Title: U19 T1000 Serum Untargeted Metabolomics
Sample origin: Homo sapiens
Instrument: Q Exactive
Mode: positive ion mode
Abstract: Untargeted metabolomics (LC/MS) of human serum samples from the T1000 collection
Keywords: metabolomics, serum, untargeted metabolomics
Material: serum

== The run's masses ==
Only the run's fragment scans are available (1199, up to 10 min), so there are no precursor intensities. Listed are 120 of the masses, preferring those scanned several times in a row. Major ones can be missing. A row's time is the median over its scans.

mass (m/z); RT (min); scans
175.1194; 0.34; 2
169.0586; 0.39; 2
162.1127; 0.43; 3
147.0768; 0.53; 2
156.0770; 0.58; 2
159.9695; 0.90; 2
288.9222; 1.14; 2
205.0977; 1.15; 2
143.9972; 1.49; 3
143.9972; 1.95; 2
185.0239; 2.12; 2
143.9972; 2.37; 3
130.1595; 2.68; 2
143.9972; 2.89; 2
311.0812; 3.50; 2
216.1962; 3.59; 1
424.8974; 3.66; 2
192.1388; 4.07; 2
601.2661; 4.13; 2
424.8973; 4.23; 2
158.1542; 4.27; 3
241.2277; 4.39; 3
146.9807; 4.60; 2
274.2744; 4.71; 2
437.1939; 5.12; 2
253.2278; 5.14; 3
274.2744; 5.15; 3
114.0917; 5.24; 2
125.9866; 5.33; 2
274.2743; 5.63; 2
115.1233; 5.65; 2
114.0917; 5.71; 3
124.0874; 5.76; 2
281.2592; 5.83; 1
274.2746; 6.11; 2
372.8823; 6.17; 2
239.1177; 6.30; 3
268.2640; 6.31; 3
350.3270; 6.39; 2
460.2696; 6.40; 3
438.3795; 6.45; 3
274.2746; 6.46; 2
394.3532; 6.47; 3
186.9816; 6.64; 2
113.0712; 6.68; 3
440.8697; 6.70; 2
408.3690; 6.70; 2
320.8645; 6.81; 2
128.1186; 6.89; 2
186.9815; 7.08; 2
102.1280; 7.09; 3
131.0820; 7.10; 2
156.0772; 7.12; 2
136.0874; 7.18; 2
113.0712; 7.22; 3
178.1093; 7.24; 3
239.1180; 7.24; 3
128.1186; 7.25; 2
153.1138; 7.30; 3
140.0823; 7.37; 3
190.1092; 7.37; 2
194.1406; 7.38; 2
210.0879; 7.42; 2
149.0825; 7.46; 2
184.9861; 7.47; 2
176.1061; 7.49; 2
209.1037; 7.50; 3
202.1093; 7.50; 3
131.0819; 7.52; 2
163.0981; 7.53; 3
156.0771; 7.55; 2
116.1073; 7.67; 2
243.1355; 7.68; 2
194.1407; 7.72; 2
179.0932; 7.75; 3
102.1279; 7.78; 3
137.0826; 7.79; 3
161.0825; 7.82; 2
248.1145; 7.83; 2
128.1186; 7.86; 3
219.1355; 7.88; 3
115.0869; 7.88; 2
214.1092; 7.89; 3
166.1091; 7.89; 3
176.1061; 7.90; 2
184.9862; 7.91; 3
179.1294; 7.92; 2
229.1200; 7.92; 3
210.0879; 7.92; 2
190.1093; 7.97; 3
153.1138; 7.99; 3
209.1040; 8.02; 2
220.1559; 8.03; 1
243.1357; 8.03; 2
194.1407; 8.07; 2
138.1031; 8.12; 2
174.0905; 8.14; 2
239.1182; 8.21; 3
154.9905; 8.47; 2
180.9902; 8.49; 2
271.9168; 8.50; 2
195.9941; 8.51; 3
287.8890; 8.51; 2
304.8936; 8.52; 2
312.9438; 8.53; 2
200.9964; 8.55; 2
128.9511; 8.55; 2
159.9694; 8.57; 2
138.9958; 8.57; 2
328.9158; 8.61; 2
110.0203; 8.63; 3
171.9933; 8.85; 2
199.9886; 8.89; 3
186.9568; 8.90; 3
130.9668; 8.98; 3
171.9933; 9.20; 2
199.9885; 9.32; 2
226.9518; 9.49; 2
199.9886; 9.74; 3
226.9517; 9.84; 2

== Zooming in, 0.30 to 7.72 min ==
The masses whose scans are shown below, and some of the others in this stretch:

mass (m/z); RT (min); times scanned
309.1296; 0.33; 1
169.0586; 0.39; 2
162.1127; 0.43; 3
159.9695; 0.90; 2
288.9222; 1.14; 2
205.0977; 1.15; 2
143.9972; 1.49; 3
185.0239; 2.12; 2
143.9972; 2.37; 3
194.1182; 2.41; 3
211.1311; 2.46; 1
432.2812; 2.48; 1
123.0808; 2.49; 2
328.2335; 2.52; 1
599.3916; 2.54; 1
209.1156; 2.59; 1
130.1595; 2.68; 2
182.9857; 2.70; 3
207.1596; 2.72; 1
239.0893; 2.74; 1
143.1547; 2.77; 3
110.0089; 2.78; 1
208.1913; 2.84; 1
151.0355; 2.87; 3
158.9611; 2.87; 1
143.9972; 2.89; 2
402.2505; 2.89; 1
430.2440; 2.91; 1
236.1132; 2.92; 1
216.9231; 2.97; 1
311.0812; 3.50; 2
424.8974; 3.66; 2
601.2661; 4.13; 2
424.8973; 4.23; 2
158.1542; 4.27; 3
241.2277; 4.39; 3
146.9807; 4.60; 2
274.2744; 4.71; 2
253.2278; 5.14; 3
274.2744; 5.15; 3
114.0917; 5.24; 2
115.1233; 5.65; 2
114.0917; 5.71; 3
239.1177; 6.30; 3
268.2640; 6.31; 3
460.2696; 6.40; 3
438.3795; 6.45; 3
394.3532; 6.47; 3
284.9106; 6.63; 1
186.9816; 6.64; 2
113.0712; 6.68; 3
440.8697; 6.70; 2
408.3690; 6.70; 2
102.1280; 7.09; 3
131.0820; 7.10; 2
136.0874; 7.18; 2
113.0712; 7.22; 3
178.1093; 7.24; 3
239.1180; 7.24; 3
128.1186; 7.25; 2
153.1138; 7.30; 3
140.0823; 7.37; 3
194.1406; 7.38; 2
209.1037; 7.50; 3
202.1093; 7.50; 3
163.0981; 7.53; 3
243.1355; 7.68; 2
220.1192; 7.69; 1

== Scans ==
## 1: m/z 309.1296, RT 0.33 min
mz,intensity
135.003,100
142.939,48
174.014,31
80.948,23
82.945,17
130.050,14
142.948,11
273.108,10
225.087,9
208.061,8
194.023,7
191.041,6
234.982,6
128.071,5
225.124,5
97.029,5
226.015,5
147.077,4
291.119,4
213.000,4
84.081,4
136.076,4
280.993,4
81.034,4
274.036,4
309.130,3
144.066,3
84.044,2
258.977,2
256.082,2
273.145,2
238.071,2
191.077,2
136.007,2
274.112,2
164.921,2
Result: C11H21N2O8+; most likely C11H20N2O8 as [M+H]+. No structure assigned.

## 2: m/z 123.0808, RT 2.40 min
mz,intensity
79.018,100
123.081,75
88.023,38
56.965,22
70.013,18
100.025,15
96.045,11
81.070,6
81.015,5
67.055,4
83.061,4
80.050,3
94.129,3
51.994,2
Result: C8H11O+; most likely C8H10O as [M+H]+. No structure assigned.

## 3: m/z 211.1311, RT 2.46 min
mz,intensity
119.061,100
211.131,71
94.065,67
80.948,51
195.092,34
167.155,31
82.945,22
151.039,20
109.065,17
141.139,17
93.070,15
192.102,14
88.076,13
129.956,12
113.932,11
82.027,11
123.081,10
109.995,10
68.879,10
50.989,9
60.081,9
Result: Ion formula probably C10H20NaO3+. A better scan would help confirm this. Some main peaks are unassigned, so the spectrum may be mixed.

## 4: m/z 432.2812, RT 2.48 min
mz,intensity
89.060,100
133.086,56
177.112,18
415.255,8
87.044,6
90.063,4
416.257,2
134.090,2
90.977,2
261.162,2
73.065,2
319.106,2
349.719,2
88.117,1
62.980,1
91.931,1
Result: Likely Nonaethylene glycol, OCCOCCOCCOCCOCCOCCOCCOCCOCCO (C18H38O10, [M+NH4]+). Likely class: Organooxygen compounds.
Possible structures for C18H38O10 [M+NH4]+ (probability): Nonaethylene glycol, OCCOCCOCCOCCOCCOCCOCCOCCOCCO 0.87 | not listed 0.13
Peak formulas, by exact mass: 87.044: C4H7O2+ | 89.060: C4H9O2+ (*CCOCCO) | 133.086: C6H13O3+ (*CCOCCOCCO) | 177.112: C8H17O4+ (*CCOCCOCCOCCO) | 415.255: C18H39O10+

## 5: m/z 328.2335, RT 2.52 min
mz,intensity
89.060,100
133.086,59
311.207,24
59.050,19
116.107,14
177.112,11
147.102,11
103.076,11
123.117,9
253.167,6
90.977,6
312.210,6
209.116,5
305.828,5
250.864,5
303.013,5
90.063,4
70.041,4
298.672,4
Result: Tentatively COCCOCCOCCOCCOCCOCCOC (C14H30O7, [M+NH4]+). Likely class: Organooxygen compounds.
Possible structures for C14H30O7 [M+NH4]+ (probability): COCCOCCOCCOCCOCCOCCOC 0.59 | not listed 0.41
Peak formulas, by exact mass: 59.050: C3H7O+ | 89.060: C4H9O2+ | 103.076: C5H11O2+ | 123.117: C9H15+ | 133.086: C6H13O3+ | 147.102: C7H15O3+ | 177.112: C8H17O4+ | 311.207: C14H31O7+

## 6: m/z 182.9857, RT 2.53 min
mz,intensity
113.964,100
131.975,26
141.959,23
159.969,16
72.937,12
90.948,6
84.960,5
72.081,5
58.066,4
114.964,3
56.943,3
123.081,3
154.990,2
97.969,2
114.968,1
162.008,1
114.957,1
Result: Likely inorganic or metal-containing ion.

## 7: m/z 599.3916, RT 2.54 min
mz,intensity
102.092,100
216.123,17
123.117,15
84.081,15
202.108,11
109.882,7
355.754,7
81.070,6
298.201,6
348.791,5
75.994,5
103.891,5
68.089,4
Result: Ranked ion formulas (unconfirmed): C31H55N2O9+, score 0.51. Assuming C31H55N2O9+: fragments: 298.201 C16H28NO4+, 216.123 C10H18NO4+, 202.108 C9H16NO4+, 123.117 C9H15+, 102.092 C5H12NO+, 84.081 C5H10N+, 81.070 C6H9+.

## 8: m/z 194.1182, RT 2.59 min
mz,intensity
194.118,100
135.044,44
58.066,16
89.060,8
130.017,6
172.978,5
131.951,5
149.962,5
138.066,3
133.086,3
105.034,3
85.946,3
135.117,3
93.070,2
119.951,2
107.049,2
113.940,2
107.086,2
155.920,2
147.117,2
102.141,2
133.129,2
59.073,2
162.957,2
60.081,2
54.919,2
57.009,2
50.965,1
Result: Ion formula probably C11H16NO2+.
Possible structures (probability): (3-carboxyphenyl)methyl-trimethylazanium, C[N+](C)(C)Cc1cccc(C(=O)O)c1 as [M]+ 0.34 | (4-carboxyphenyl)methyl-trimethylazanium, C[N+](C)(C)Cc1ccc(C(=O)O)cc1 as [M]+ 0.12 | 1,3-Benzodioxolylbutanamine, CCC(N)Cc1ccc2c(c1)OCO2 as [M+H]+ 0.05 | not listed 0.49
Peak formulas, by exact mass: 58.066: C3H8N+ | 93.070: C7H9+ | 105.034: C7H5O+ | 107.049: C7H7O+ | 107.086: C8H11+ | 135.044: C8H7O2+ | 135.117: C10H15+ | 194.118: C11H16NO2+ (precursor)

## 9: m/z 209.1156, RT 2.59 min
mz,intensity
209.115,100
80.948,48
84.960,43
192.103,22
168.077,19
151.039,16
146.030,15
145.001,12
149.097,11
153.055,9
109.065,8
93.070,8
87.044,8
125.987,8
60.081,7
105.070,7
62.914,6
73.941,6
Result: Small ions: 168.077 C7H10N3O2+, 153.055 C8H9O3+, 109.065 C7H9O+, 87.044 C4H7O2+, 60.081 C3H10N+.

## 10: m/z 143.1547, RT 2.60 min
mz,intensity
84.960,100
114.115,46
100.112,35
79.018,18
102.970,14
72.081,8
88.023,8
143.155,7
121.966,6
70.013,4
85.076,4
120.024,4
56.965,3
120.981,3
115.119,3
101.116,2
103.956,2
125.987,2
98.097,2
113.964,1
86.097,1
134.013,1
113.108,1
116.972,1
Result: C8H19N2+; most likely C8H18N2 as [M+H]+. No structure assigned. Some main peaks are unassigned, so the spectrum may be mixed.

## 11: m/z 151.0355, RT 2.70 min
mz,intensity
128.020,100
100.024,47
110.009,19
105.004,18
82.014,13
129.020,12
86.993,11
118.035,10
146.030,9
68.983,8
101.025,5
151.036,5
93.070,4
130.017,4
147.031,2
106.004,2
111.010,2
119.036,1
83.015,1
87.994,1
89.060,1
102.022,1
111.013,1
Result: Probably not a sample metabolite as such: magnesium adduct ion, MgC5H7N2O2+.

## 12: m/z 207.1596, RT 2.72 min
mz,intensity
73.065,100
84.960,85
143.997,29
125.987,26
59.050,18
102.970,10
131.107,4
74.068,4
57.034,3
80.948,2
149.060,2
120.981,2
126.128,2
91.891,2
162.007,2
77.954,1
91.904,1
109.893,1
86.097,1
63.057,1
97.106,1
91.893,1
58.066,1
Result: C10H23O4+; most likely C10H22O4 as [M+H]+. No structure assigned. Some main peaks are unassigned, so the spectrum may be mixed.

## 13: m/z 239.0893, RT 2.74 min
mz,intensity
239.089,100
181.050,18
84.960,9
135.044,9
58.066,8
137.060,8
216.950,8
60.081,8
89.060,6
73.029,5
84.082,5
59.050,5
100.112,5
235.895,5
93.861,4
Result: Small ions: 89.060 C4H9O2+, 84.082 C5H10N+, 73.029 C3H5O2+, 60.081 C3H10N+, 59.050 C3H7O+, 58.066 C3H8N+. Commonly read as 89.060 (polyethylene glycol unit), 84.082 (lysine or pipecolate immonium), though other structures fit.

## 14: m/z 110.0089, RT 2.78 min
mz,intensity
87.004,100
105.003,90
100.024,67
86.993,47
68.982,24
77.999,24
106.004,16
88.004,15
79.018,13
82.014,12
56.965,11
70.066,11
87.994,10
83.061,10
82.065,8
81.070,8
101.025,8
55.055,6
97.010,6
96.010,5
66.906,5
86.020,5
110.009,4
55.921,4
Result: Probably not a sample metabolite as such: magnesium adduct ion, MgC3H4NO2+.

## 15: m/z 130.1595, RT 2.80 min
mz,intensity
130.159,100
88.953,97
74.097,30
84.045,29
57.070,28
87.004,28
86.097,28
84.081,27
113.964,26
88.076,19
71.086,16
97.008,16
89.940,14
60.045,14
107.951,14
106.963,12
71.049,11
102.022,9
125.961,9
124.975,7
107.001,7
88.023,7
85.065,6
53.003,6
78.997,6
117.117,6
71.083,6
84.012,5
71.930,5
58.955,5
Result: Ion formula probably C8H20N+. A better scan would help confirm this.

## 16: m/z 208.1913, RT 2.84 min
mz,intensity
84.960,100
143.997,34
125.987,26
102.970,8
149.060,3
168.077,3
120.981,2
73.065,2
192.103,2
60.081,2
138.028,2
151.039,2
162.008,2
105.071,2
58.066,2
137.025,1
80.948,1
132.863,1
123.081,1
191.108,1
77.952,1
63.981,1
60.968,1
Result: Ion formula probably C10H26NO3+. This spectrum alone may not be enough to confirm it. Some main peaks are unassigned, so the spectrum may be mixed.

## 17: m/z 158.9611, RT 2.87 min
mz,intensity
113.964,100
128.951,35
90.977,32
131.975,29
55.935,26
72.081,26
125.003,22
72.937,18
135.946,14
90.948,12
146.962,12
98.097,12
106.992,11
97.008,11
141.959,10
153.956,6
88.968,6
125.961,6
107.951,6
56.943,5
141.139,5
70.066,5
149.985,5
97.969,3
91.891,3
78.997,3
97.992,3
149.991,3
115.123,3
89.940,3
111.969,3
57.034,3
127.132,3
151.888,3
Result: Likely inorganic or metal-containing ion.

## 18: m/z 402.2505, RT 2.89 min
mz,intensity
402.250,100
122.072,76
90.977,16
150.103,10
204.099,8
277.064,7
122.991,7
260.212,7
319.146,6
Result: C21H32N5O3+; most likely C21H31N5O3 as [M+H]+. No structure assigned. Likely class: Diazinanes.
Possible structures for C21H31N5O3 [M+H]+ (probability): 6-hydroxy buspirone, O=C1CC2(CCCC2)C(O)C(=O)N1CCCCN1CCN(c2ncccn2)CC1 0.48 | O=C1CC2(CCC(O)C2)CC(=O)N1CCCCN1CCN(c2ncccn2)CC1 0.13 | O=C1CC2(CCCC2)CC(=O)N1CCCC[N+]1([O-])CCN(c2ncccn2)CC1 0.03 | not listed 0.36
Peak formulas, by exact mass: 122.072: C6H8N3+ | 150.103: C8H12N3+ | 260.212: C16H26N3+ | 402.250: C21H32N5O3+ (precursor)

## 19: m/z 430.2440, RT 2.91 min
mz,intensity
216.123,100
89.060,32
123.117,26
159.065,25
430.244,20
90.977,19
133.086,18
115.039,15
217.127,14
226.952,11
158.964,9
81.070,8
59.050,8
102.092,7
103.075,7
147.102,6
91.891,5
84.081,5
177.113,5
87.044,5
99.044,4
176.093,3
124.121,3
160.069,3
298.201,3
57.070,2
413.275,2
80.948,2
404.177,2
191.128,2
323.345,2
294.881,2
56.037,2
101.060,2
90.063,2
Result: Tentatively COC(=O)CCC(=O)OCCN1C(C)(C)CC(OC(=O)CCC(=O)OC)CC1(C)C (C21H35NO8, [M+H]+).
Possible structures for C21H35NO8 [M+H]+ (probability): COC(=O)CCC(=O)OCCN1C(C)(C)CC(OC(=O)CCC(=O)OC)CC1(C)C 0.66 | not listed 0.34
Peak formulas, by exact mass: 59.050: C3H7O+ | 81.070: C6H9+ | 84.081: C5H10N+ | 87.044: C4H7O2+ | 89.060: C4H9O2+ | 102.092: C5H12NO+ | 103.075: C5H11O2+ | 115.039: C5H7O3+ | 123.117: C9H15+ | 133.086: C6H13O3+ | 147.102: C7H15O3+ | 159.065: C7H11O4+ | 177.113: C8H17O4+ | 216.123: C10H18NO4+ | 430.244: C21H36NO8+ (precursor)

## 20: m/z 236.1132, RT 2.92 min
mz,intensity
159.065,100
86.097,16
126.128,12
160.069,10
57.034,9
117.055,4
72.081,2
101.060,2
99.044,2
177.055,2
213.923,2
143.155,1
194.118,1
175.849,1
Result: Likely triacetin, CC(=O)OCC(COC(C)=O)OC(C)=O (C9H14O6, [M+NH4]+).
Possible structures for C9H14O6 [M+NH4]+ (probability): triacetin, CC(=O)OCC(COC(C)=O)OC(C)=O 0.82 | not listed 0.18
Peak formulas, by exact mass: 57.034: C3H5O+ | 117.055: C5H9O3+ | 159.065: C7H11O4+

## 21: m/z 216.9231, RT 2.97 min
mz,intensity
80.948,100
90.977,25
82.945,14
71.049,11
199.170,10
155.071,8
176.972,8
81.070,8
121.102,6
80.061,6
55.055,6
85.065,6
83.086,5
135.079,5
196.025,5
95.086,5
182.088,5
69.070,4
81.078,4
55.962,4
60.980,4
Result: Probably not a sample metabolite as such: salt cluster ion, C2H2O4ClNa4+.

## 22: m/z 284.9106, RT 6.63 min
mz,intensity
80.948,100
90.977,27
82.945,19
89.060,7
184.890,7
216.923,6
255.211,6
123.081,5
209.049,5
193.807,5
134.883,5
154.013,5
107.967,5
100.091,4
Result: Likely inorganic or metal-containing ion.

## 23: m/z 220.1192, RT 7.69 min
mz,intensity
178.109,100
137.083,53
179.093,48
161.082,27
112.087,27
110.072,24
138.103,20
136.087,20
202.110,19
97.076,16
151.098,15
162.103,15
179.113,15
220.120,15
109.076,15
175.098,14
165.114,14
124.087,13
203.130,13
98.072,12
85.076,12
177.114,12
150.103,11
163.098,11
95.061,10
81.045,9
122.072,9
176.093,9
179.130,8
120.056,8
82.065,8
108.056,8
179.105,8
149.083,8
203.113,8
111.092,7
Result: Ion formula probably C10H14N5O+.
Peak formulas, by exact mass: 81.045: C4H5N2+ | 82.065: C5H8N+ | 85.076: C4H9N2+ | 95.061: C5H7N2+ | 97.076: C5H9N2+ | 98.072: C4H8N3+ | 108.056: C5H6N3+ | 109.076: C6H9N2+ | 110.072: C5H8N3+ | 111.092: C6H11N2+ | 112.087: C5H10N3+ | 120.056: C6H6N3+ | 122.072: C6H8N3+ | 124.087: C6H10N3+ | 136.087: C7H10N3+ | 137.083: C6H9N4+ | 138.103: C7H12N3+ | 149.083: C7H9N4+ | 150.103: C8H12N3+ | 151.098: C7H11N4+ | 161.082: C8H9N4+ | 162.103: C9H12N3+ | 163.098: C8H11N4+ | 165.114: C8H13N4+ | 175.098: C9H11N4+ | 176.093: C8H10N5+ | 178.109: C8H12N5+ | 179.093: C8H11N4O+ | 202.110: C10H12N5+ | 220.120: C10H14N5O+ (precursor)

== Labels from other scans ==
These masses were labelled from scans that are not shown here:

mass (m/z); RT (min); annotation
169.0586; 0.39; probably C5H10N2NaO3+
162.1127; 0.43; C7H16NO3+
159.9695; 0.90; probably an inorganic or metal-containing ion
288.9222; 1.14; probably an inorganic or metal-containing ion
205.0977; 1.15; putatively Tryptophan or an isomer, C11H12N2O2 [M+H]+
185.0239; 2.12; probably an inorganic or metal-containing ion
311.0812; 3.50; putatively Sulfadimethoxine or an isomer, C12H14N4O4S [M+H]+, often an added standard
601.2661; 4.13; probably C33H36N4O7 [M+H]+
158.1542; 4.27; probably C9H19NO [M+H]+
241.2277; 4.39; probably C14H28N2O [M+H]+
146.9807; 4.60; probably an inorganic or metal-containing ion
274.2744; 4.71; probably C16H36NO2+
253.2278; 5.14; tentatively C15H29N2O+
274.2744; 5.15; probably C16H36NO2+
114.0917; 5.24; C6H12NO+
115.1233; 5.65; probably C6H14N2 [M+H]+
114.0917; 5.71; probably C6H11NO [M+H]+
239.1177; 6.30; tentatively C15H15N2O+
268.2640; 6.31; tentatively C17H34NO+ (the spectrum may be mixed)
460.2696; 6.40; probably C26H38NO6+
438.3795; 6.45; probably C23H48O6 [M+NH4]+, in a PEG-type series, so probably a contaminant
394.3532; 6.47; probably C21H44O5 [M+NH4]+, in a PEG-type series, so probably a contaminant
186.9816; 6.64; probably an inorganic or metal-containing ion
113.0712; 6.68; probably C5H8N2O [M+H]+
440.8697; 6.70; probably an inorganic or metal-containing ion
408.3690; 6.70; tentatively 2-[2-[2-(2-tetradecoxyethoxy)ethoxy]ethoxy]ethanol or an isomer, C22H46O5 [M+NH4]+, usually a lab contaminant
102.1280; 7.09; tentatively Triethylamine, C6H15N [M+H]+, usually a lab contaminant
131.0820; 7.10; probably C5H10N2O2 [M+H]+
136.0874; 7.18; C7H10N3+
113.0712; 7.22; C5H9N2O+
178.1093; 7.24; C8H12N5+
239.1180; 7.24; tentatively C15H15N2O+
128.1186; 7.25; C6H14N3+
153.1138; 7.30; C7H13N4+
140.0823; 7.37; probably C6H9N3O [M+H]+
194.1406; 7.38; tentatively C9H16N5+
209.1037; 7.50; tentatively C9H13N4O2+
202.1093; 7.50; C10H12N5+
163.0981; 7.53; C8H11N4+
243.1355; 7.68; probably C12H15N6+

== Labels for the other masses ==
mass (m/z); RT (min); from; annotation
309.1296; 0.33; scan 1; probably C11H20N2O8 [M+H]+
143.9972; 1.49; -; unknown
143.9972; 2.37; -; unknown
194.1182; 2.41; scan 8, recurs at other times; tentatively C11H16NO2+ (perhaps background, or a peak's tail)
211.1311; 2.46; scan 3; tentatively C10H20NaO3+ (the spectrum may be mixed)
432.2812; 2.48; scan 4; likely Nonaethylene glycol, C18H38O10 [M+NH4]+, usually a lab contaminant
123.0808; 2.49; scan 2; probably C8H10O [M+H]+
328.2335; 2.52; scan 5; tentatively COCCOCCOCCOCCOCCOCCOC, C14H30O7 [M+NH4]+, usually a lab contaminant
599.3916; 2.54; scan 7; unknown
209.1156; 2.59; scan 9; unknown
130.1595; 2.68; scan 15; tentatively C8H20N+
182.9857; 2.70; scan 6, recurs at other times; probably an inorganic or metal-containing ion (perhaps background, or a peak's tail)
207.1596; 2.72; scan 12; probably C10H22O4 [M+H]+ (the spectrum may be mixed)
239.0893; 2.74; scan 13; unknown
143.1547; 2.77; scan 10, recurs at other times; probably C8H18N2 [M+H]+ (the spectrum may be mixed) (perhaps background, or a peak's tail)
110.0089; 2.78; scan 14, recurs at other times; probably a magnesium adduct ion (perhaps background, or a peak's tail)
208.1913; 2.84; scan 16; tentatively C10H26NO3+ (the spectrum may be mixed)
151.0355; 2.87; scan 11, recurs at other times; probably a magnesium adduct ion (perhaps background, or a peak's tail)
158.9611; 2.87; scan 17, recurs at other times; probably an inorganic or metal-containing ion (perhaps background, or a peak's tail)
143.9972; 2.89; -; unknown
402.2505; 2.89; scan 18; probably C21H31N5O3 [M+H]+
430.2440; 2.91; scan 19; tentatively COC(=O)CCC(=O)OCCN1C(C)(C)CC(OC(=O)CCC(=O)OC)CC1(C)C, C21H35NO8 [M+H]+, usually a lab contaminant
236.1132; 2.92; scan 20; likely triacetin, C9H14O6 [M+NH4]+
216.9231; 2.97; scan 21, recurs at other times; probably a salt cluster ion (perhaps background, or a peak's tail)
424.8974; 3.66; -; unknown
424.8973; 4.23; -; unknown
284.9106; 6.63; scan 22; probably an inorganic or metal-containing ion
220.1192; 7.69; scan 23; tentatively C10H14N5O+